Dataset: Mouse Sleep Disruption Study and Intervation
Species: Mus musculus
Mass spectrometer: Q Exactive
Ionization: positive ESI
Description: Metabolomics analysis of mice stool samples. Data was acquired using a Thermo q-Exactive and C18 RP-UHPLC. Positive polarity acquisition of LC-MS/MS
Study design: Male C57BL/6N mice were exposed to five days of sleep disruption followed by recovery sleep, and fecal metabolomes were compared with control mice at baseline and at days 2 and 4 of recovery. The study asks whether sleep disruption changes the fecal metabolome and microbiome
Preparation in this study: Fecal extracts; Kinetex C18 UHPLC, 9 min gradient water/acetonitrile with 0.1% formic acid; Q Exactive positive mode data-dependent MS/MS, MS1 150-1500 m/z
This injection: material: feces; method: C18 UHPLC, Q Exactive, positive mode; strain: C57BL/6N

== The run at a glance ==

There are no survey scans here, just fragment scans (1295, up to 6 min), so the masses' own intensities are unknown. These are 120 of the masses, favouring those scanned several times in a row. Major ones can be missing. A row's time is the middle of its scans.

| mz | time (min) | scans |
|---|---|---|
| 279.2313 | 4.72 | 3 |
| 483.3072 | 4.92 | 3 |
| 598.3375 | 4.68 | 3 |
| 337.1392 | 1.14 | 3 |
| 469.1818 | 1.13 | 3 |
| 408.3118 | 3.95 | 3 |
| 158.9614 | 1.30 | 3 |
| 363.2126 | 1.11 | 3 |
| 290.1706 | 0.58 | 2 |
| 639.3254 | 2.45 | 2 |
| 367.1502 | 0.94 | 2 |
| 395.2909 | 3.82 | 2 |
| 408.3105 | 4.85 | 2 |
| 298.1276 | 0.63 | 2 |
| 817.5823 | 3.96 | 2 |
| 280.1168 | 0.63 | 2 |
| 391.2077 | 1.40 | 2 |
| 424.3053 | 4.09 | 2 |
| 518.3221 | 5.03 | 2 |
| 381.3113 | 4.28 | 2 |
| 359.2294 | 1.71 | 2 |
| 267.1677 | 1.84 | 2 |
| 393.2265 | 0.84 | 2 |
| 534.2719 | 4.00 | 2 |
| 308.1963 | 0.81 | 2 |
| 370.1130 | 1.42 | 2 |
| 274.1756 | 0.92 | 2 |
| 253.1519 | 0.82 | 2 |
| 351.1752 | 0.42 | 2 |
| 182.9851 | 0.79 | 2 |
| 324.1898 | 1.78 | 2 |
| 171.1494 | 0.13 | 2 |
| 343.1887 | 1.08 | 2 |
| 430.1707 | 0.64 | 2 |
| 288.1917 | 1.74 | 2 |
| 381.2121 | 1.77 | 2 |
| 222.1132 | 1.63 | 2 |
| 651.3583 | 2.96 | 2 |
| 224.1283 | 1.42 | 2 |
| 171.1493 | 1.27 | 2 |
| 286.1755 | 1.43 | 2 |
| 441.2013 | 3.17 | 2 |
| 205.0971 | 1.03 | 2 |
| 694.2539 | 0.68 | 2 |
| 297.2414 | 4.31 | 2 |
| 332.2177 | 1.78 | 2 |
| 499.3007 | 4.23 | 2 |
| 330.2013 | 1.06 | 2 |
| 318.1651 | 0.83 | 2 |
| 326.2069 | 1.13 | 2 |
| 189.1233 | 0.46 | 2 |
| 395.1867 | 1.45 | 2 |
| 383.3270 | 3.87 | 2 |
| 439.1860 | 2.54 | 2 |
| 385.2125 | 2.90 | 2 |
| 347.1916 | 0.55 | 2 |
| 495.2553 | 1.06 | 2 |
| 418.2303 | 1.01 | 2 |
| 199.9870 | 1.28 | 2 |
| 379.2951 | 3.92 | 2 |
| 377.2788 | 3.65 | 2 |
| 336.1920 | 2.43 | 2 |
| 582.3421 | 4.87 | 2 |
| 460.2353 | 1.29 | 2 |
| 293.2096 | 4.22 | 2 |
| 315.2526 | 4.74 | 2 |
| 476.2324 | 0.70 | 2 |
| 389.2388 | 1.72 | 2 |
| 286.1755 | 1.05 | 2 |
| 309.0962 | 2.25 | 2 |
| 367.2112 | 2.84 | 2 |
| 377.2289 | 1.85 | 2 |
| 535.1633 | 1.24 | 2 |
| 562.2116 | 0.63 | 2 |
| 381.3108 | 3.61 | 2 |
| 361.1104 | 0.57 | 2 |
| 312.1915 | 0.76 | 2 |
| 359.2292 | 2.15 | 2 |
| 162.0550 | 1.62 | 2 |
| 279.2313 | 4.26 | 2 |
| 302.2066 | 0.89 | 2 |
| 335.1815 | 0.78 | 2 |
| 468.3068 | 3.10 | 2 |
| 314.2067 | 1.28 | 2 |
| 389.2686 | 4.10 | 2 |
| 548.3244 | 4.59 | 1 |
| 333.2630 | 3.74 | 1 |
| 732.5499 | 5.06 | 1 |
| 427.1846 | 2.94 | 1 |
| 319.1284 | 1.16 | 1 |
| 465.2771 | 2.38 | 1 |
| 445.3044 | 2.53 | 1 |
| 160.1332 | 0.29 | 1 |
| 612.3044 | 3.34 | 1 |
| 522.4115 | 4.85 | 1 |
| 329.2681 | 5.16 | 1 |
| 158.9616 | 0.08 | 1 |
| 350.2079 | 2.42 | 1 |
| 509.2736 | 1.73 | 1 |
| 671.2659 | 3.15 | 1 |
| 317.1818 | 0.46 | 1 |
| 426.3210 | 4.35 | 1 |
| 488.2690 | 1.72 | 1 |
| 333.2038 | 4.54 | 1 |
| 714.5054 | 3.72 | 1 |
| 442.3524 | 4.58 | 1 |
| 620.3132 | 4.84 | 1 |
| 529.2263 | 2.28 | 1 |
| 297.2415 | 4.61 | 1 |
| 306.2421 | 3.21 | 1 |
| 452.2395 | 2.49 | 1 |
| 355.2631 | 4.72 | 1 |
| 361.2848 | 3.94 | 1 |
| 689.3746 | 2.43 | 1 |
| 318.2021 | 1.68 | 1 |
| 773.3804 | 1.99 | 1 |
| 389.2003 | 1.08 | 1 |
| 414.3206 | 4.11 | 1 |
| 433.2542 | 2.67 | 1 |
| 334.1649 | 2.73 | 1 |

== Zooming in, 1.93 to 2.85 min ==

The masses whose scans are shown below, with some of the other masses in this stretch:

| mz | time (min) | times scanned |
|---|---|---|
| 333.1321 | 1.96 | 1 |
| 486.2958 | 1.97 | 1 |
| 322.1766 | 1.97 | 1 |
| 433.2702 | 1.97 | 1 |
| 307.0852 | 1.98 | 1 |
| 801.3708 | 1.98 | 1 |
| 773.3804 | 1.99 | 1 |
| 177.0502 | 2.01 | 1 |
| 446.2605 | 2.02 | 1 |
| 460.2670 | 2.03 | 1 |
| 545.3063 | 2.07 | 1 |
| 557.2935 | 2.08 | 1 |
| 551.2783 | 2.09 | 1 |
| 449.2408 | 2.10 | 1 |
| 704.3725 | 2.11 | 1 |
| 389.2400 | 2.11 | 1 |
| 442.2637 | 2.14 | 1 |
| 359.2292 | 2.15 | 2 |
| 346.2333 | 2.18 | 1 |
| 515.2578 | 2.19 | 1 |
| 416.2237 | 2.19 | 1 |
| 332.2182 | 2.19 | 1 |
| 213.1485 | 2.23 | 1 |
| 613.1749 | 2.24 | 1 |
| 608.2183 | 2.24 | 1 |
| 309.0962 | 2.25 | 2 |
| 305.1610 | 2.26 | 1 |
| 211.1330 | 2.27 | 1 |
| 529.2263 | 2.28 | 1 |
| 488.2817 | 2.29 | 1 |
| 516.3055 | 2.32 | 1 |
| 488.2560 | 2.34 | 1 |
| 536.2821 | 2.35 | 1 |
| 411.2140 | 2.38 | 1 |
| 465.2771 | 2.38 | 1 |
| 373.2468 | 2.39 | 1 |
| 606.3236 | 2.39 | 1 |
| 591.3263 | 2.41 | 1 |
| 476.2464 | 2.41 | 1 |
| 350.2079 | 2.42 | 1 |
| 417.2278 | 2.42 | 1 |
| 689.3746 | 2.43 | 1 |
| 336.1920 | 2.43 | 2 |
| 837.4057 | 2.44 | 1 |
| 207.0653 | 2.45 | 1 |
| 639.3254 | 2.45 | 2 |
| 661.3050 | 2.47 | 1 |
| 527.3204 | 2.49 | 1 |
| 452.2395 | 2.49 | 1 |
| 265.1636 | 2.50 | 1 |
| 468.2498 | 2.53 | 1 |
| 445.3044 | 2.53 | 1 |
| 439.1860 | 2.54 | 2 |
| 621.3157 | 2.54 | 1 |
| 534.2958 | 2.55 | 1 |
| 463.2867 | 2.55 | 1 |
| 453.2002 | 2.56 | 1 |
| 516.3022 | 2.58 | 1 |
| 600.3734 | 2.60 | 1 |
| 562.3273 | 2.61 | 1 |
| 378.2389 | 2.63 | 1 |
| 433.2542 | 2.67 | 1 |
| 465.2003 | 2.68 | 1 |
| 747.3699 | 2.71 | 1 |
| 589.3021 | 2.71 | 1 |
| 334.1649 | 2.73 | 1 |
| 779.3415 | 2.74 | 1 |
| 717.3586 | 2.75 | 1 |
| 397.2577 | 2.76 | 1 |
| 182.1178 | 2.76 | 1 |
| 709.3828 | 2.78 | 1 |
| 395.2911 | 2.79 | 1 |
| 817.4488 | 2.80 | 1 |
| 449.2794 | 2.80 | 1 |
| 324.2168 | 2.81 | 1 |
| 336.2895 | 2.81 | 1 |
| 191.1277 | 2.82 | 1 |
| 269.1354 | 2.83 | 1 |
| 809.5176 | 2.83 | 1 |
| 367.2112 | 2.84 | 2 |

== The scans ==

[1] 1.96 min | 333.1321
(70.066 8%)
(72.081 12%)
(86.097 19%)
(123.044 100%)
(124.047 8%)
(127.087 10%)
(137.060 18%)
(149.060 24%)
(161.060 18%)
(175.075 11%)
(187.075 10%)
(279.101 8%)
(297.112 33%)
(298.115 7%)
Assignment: Losses from the precursor: 2 H2O to 297.112, C6H10O4 to 187.075. Fragments with one fitting formula: 127.087 C6H11N2O+, 123.044 C7H7O2+, 86.097 C5H12N+, 72.081 C4H10N+, 70.066 C4H8N+. Possible markers: 86.097 (leucine or isoleucine immonium).

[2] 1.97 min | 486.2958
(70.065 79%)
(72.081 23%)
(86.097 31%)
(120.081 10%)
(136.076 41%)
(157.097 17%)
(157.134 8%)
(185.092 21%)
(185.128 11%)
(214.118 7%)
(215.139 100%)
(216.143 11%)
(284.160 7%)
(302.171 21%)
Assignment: Tentative formulas, best first: C27H40N3O5+, score 0.61. The first would be C27H39N3O5 as [M+H]+. If C27H40N3O5+: fragment formulas: 302.171 C13H24N3O5+, 284.160 C13H22N3O4+, 215.139 C10H19N2O3+, 214.118 C9H16N3O3+, 185.128 C9H17N2O2+, 185.092 C8H13N2O3+, 157.134 C8H17N2O+, 157.097 C7H13N2O2+, 136.076 C8H10NO+, 86.097 C5H12N+, 72.081 C4H10N+, 70.065 C4H8N+.

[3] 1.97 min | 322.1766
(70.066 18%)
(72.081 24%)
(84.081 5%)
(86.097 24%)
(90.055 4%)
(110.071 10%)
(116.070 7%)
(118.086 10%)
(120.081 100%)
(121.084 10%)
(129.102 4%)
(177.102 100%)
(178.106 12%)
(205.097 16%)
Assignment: [M+H]+ of C16H23N3O4; probably Gly-Phe-Val, CC(C)C(NC(=O)C(Cc1ccccc1)NC(=O)CN)C(=O)O or a near isomer. Class: Carboxylic acids and derivatives.
Annotated peaks: 70.066 C4H8N+ | 72.081 C4H10N+ | 84.081 C5H10N+ | 86.097 C5H12N+ | 90.055 C3H8NO2+ | 110.071 C5H8N3+ | 116.070 C5H10NO2+ | 118.086 C5H12NO2+ | 129.102 C6H13N2O+ (C10H11NO3 lost) | 177.102 C10H13N2O+ (C6H11NO3 lost) | 205.097 C11H13N2O2+ (C5H11NO2 lost)

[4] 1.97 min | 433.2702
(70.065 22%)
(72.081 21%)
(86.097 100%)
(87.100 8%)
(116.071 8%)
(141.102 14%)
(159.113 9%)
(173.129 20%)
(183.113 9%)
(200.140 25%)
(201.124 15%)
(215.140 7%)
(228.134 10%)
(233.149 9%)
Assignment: Tentative formulas, best first: C24H37N2O5+, score 0.22. Fragments with one fitting formula: 116.071 C5H10NO2+, 86.097 C5H12N+, 72.081 C4H10N+, 70.065 C4H8N+. Possible markers: 86.097 (leucine or isoleucine immonium), 70.065 (proline immonium).

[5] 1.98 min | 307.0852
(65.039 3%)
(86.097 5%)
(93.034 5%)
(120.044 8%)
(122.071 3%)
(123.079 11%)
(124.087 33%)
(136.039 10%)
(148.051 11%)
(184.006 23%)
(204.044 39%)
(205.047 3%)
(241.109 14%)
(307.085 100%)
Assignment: Likely Cc1cc(C)nc(NS(=O)(=O)c2ccc(NC=O)cc2)n1 (C13H14N4O3S, [M+H]+). Class: Benzene and substituted derivatives.
Annotated peaks: 65.039 C5H5+ | 93.034 C6H5O+ | 120.044 C7H6NO+ (C6H9N3O2S lost) | 122.071 C6H8N3+ (C7H7NO3S lost) | 123.079 C6H9N3+• | 124.087 C6H10N3+ (C7H5NO3S lost) | 136.039 C7H6NO2+ (C6H9N3OS lost) | 148.051 C7H6N3O+ (C6H9NO2S lost) | 184.006 C7H6NO3S+ (C6H9N3 lost) | 204.044 C6H10N3O3S+ (C7H5N lost) | 241.109 C13H13N4O+ (H2O2S lost) | 307.085 C13H15N4O3S+ (precursor)
Possible structures for C13H14N4O3S [M+H]+ (probability): Cc1cc(C)nc(NS(=O)(=O)c2ccc(NC=O)cc2)n1 0.72 | other 0.28

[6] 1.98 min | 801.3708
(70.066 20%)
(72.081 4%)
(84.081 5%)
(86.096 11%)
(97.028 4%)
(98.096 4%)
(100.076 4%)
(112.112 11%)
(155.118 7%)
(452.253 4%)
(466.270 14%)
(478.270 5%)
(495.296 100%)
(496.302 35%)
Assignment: Fragments with one fitting formula: 155.118 C8H15N2O+, 112.112 C7H14N+, 86.096 C5H12N+, 70.066 C4H8N+. Possible markers: 70.066 (proline immonium).

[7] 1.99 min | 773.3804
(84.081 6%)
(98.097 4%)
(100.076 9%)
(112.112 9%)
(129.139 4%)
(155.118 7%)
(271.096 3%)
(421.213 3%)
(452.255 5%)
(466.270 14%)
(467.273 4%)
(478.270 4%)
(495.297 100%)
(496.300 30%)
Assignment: Fragments with one fitting formula: 155.118 C8H15N2O+, 112.112 C7H14N+, 84.081 C5H10N+.

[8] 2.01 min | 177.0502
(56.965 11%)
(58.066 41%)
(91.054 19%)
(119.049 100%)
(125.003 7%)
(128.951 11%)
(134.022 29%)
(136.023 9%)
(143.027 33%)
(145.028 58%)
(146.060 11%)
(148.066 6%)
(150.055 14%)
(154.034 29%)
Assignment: Unknown.

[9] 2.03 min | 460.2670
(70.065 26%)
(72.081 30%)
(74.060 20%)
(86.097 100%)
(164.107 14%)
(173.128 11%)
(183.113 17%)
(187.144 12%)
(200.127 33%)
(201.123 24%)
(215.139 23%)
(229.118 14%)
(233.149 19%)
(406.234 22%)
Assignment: Losses from the precursor: 3 H2O to 406.234. Fragments with one fitting formula: 164.107 C10H14NO+, 86.097 C5H12N+, 74.060 C3H8NO+, 72.081 C4H10N+, 70.065 C4H8N+. Possible markers: 86.097 (leucine or isoleucine immonium), 70.065 (proline immonium).

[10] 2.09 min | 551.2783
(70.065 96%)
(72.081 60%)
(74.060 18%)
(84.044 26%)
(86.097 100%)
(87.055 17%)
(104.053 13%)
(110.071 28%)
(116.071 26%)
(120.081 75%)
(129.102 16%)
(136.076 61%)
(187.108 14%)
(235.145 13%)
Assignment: Tentative formulas, best first: C28H43N2O7S+, score 0.08. Fragments with one fitting formula: 136.076 C8H10NO+, 116.071 C5H10NO2+, 110.071 C5H8N3+, 87.055 C3H7N2O+, 86.097 C5H12N+, 84.044 C4H6NO+, 74.060 C3H8NO+, 72.081 C4H10N+, 70.065 C4H8N+. Possible markers: 136.076 (tyrosine immonium), 110.071 (histidine immonium), 86.097 (leucine or isoleucine immonium).

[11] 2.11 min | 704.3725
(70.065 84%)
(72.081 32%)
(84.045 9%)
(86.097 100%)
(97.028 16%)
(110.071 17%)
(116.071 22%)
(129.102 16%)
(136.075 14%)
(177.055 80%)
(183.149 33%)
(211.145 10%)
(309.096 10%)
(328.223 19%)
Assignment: Fragments with one fitting formula: 116.071 C5H10NO2+, 110.071 C5H8N3+, 86.097 C5H12N+, 84.045 C4H6NO+, 72.081 C4H10N+, 70.065 C4H8N+. Possible markers: 110.071 (histidine immonium), 86.097 (leucine or isoleucine immonium), 70.065 (proline immonium).

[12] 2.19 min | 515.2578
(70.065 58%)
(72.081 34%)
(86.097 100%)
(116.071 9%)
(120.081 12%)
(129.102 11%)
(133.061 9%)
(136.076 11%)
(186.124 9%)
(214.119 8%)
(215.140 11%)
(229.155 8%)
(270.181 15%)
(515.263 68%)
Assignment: Fragments with one fitting formula: 136.076 C8H10NO+, 116.071 C5H10NO2+, 86.097 C5H12N+, 72.081 C4H10N+, 70.065 C4H8N+. Possible markers: 86.097 (leucine or isoleucine immonium), 70.065 (proline immonium).

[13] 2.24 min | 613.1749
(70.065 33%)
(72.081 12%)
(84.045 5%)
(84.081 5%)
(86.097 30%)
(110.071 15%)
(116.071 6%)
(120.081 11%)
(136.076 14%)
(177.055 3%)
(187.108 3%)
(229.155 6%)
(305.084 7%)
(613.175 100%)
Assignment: Fragments with one fitting formula: 116.071 C5H10NO2+, 86.097 C5H12N+, 84.081 C5H10N+, 84.045 C4H6NO+, 72.081 C4H10N+, 70.065 C4H8N+. Possible markers: 86.097 (leucine or isoleucine immonium), 84.081 (lysine or pipecolate immonium), 84.045 (glutamate or glutamine fragment).

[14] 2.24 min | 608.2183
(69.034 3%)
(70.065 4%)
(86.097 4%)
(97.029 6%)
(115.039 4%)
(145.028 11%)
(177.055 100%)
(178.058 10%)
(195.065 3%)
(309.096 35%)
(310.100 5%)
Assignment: [M+NH4]+ of C25H34O16; a weak lead is COc1cc(C=CC(=O)OCC2OC(OC3C(O)COC(OC4COC(O)C(O)C4O)C3O)C(O)C2O)ccc1O or something close to it. Class: Cinnamic acids and derivatives.
Annotated peaks: 97.029 C5H5O2+ | 115.039 C5H7O3+ | 145.028 C9H5O2+ | 177.055 C10H9O3+ | 309.096 C15H17O7+

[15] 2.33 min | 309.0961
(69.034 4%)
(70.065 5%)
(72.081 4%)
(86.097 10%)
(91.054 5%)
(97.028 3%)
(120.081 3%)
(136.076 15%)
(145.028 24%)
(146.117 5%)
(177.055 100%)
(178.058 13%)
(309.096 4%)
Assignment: Tentative composition C15H17O7+.
Annotated peaks: 69.034 C4H5O+ | 91.054 C7H7+ | 145.028 C9H5O2+ (C6H12O5 lost) | 177.055 C10H9O3+ (C5H8O4 lost) | 309.096 C15H17O7+ (precursor)
Possible structures for C15H18O8 [M+H-H2O]+ (probability): COc1cc(C=CC(=O)OC2OC(CO)C(O)C2O)ccc1O 0.05 | COc1cc(C=CC(=O)O)ccc1OC1OC(CO)C(O)C1O (in silico) 0.04 | 5-O-(trans-feruloyl)-arabinofuranose, COc1cc(C=CC(=O)OCC2OC(O)C(O)C2O)ccc1O 0.04 | other 0.87

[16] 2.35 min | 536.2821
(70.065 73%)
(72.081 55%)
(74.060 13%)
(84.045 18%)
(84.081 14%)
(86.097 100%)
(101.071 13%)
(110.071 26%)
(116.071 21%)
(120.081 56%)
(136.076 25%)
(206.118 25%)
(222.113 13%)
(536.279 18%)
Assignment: Fragments with one fitting formula: 136.076 C8H10NO+, 116.071 C5H10NO2+, 101.071 C4H9N2O+, 86.097 C5H12N+, 84.081 C5H10N+, 84.045 C4H6NO+, 74.060 C3H8NO+, 72.081 C4H10N+, 70.065 C4H8N+. Possible markers: 136.076 (tyrosine immonium), 86.097 (leucine or isoleucine immonium), 84.045 (glutamate or glutamine fragment).

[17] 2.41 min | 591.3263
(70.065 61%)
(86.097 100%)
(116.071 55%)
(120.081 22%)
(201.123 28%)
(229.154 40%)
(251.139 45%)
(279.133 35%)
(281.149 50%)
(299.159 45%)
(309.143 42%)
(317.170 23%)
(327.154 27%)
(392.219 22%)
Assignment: Likely formula C26H46N4O11 ([M+H]+, ion C26H47N4O11+).
Annotated peaks: 70.065 C4H8N+ | 86.097 C5H12N+ | 116.071 C5H10NO2+ | 201.123 C9H17N2O3+ | 229.154 C11H21N2O3+ | 251.139 C13H19N2O3+ | 279.133 C14H19N2O4+ | 281.149 C14H21N2O4+ | 299.159 C14H23N2O5+ | 309.143 C15H21N2O5+ | 317.170 C14H25N2O6+ | 327.154 C15H23N2O6+ | 392.219 C22H32O6+•

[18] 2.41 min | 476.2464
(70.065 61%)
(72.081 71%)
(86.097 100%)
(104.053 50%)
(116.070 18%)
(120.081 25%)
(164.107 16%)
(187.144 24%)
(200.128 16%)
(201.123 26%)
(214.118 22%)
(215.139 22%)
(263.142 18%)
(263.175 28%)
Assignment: Fragments with one fitting formula: 116.070 C5H10NO2+, 86.097 C5H12N+, 72.081 C4H10N+, 70.065 C4H8N+. Possible markers: 86.097 (leucine or isoleucine immonium), 70.065 (proline immonium).

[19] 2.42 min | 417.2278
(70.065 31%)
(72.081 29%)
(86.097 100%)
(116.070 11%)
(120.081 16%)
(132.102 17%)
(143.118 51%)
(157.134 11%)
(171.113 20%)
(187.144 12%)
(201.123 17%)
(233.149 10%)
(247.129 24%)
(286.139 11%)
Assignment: Fragments with one fitting formula: 116.070 C5H10NO2+, 86.097 C5H12N+, 72.081 C4H10N+, 70.065 C4H8N+. Possible markers: 86.097 (leucine or isoleucine immonium), 70.065 (proline immonium).

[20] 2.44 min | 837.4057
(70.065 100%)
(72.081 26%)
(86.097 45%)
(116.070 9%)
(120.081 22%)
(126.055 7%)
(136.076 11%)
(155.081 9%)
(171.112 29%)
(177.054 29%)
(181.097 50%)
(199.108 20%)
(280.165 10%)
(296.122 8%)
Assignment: Fragments with one fitting formula: 136.076 C8H10NO+, 116.070 C5H10NO2+, 86.097 C5H12N+, 72.081 C4H10N+, 70.065 C4H8N+. Possible markers: 86.097 (leucine or isoleucine immonium), 70.065 (proline immonium).

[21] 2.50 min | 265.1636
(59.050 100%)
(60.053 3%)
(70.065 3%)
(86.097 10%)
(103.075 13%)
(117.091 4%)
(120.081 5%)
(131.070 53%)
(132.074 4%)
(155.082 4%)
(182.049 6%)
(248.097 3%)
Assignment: Fragments with one fitting formula: 86.097 C5H12N+, 59.050 C3H7O+.

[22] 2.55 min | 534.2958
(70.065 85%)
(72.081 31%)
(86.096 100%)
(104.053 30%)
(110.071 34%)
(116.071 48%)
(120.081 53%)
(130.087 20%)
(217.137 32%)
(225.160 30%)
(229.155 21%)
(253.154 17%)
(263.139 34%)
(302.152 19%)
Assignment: Fragments with one fitting formula: 130.087 C6H12NO2+, 116.071 C5H10NO2+, 86.096 C5H12N+, 72.081 C4H10N+, 70.065 C4H8N+. Possible markers: 86.096 (leucine or isoleucine immonium), 70.065 (proline immonium).

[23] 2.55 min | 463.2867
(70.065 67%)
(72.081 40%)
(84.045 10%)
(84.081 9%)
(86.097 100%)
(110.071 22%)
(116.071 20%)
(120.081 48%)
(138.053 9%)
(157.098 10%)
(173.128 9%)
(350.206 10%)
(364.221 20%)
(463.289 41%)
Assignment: Likely formula C22H40N4O5 ([M+Na]+, ion C22H40N4NaO5+).
Annotated peaks: 70.065 C4H8N+ | 72.081 C4H10N+ | 84.045 C4H6NO+ | 84.081 C5H10N+ | 86.097 C5H12N+ | 110.071 C5H8N3+ | 116.071 C5H10NO2+ | 138.053 C5H9NNaO2+ | 157.098 C7H13N2O2+ | 173.128 C8H17N2O2+ | 364.221 C17H31N3NaO4+ (C5H9NO lost) | 463.289 C22H40N4NaO5+ (precursor)

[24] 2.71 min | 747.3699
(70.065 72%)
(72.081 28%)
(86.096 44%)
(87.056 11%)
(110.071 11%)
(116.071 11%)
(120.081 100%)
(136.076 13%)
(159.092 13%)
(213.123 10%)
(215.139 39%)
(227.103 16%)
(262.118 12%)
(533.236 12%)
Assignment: Fragments with one fitting formula: 116.071 C5H10NO2+, 87.056 C3H7N2O+, 86.096 C5H12N+, 72.081 C4H10N+, 70.065 C4H8N+. Possible markers: 86.096 (leucine or isoleucine immonium), 70.065 (proline immonium).

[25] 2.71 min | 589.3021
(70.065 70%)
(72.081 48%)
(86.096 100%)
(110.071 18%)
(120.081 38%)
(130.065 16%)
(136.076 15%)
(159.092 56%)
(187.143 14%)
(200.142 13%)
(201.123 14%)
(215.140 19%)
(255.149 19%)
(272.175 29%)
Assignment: Fragments with one fitting formula: 159.092 C10H11N2+, 136.076 C8H10NO+, 130.065 C9H8N+, 86.096 C5H12N+, 72.081 C4H10N+, 70.065 C4H8N+. Possible markers: 159.092 (tryptophan immonium), 130.065 (indole methylene), 86.096 (leucine or isoleucine immonium).

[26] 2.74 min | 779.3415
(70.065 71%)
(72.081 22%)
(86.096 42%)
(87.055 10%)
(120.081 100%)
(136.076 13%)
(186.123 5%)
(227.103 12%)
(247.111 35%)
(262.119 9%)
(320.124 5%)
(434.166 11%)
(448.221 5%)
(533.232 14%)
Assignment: Tentative composition C34H51N8O11S+.
Annotated peaks: 70.065 C4H8N+ | 72.081 C4H10N+ | 86.096 C5H12N+ | 87.055 C3H7N2O+ | 136.076 C8H10NO+ | 186.123 C8H16N3O2+ | 262.119 C13H16N3O3+

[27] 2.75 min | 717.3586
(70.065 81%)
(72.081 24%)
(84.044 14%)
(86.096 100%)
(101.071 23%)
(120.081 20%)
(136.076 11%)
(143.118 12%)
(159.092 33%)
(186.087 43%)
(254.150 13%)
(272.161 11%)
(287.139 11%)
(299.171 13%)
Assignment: Fragments with one fitting formula: 159.092 C10H11N2+, 101.071 C4H9N2O+, 86.096 C5H12N+, 84.044 C4H6NO+, 72.081 C4H10N+, 70.065 C4H8N+. Possible markers: 159.092 (tryptophan immonium), 86.096 (leucine or isoleucine immonium), 70.065 (proline immonium).

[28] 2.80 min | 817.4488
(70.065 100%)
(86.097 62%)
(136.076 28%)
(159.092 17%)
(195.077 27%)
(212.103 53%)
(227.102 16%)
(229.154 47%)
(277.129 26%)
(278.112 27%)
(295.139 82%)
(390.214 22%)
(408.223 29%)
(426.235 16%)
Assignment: Tentative composition C39H61N8O11+.
Annotated peaks: 70.065 C4H8N+ | 86.097 C5H12N+ | 136.076 C8H10NO+ | 159.092 C10H11N2+ | 195.077 C9H11N2O3+ | 212.103 C9H14N3O3+ | 227.102 C10H15N2O4+ | 229.154 C11H21N2O3+

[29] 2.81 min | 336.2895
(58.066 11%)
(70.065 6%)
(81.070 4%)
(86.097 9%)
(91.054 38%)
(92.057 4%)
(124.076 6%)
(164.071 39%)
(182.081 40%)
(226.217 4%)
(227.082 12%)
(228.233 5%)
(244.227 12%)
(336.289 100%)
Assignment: Composition C21H38NO2+; not identified further.

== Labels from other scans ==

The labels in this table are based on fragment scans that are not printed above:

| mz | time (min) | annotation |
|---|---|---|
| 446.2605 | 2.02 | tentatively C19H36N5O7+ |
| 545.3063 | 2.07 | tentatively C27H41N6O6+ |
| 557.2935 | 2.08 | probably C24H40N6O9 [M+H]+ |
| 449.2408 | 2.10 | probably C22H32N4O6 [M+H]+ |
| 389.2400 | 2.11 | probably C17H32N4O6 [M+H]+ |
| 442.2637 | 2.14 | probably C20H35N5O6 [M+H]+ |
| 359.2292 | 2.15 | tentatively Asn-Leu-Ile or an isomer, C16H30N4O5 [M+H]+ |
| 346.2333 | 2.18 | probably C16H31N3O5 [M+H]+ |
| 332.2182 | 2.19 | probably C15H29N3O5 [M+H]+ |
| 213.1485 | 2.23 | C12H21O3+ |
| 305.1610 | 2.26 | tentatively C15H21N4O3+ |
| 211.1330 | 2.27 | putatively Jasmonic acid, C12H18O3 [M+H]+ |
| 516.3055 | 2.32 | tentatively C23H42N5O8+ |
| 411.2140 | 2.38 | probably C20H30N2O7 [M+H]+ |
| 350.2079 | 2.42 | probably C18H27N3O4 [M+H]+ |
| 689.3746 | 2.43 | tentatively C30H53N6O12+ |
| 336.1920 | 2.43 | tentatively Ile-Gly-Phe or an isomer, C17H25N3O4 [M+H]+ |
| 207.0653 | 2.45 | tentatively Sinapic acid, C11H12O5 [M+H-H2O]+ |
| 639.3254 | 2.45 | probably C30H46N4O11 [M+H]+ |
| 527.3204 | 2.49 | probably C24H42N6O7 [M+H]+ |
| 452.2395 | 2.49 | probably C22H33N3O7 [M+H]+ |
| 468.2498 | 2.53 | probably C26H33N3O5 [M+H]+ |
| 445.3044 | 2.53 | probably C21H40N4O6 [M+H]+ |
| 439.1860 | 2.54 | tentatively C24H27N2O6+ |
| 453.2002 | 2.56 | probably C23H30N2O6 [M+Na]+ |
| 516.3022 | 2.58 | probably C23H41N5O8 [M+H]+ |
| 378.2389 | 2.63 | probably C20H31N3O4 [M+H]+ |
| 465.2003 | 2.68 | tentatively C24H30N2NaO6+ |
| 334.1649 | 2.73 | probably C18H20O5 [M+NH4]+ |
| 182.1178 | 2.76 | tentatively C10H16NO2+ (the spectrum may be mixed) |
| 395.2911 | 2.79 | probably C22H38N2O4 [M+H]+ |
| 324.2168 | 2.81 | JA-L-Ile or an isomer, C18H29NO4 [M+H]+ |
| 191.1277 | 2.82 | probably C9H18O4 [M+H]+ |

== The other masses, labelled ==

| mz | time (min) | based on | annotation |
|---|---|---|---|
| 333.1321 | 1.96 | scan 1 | unknown |
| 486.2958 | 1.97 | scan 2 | unknown |
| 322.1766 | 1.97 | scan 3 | likely Gly-Phe-Val or an isomer, C16H23N3O4 [M+H]+ |
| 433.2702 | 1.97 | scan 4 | unknown |
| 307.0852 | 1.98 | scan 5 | likely Cc1cc(C)nc(NS(=O)(=O)c2ccc(NC=O)cc2)n1, C13H14N4O3S [M+H]+ |
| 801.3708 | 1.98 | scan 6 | unknown |
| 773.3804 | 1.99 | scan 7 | unknown |
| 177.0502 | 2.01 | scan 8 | unknown |
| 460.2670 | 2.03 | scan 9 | unknown |
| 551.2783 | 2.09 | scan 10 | unknown |
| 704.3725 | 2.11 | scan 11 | unknown |
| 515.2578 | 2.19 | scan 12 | unknown |
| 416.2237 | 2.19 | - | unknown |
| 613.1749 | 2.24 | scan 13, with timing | probably [M+Na]+ of the molecule that gives 608.2183 (C25H34O16) |
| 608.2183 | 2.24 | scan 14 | tentatively COc1cc(C=CC(=O)OCC2OC(OC3C(O)COC(OC4COC(O)C(O)C4O)C3O)C(O)C2O)ccc1O or an isomer, C25H34O16 [M+NH4]+ |
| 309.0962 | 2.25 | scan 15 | tentatively C15H17O7+ |
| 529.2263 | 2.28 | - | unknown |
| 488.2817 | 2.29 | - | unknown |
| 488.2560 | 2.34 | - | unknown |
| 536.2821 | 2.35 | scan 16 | unknown |
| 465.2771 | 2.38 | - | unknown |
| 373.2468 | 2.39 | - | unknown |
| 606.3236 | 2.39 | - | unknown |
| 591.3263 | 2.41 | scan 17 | probably C26H46N4O11 [M+H]+ |
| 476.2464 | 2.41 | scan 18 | unknown |
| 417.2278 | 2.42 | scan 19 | unknown |
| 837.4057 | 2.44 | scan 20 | unknown |
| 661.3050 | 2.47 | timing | probably [M+Na]+ of the molecule that gives 639.3254 (C30H46N4O11) |
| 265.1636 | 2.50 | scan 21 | unknown |
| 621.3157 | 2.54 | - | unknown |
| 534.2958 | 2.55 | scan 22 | unknown |
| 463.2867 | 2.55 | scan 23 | probably C22H40N4O5 [M+Na]+ |
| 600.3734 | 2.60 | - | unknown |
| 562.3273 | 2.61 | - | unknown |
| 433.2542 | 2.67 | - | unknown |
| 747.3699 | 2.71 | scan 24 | unknown |
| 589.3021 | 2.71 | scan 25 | unknown |
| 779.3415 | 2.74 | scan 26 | tentatively C34H51N8O11S+ |
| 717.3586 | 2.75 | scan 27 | unknown |
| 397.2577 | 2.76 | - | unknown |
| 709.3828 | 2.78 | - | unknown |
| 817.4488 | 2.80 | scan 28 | tentatively C39H61N8O11+ |
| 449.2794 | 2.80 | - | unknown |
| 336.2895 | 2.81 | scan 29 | probably C21H38NO2+ |
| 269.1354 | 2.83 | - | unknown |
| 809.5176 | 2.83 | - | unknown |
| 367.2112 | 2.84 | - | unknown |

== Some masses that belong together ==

- At 2.24 min, 2 masses probably come from one molecule, tentatively COc1cc(C=CC(=O)OCC2OC(OC3C(O)COC(OC4COC(O)C(O)C4O)C3O)C(O)C2O)ccc1O or an isomer (C25H34O16): 608.2183 [M+NH4]+ and 613.1749 [M+Na]+.
- At 2.45 min, 2 masses probably come from one molecule, C30H46N4O11: 639.3254 [M+H]+ and 661.3050 [M+Na]+.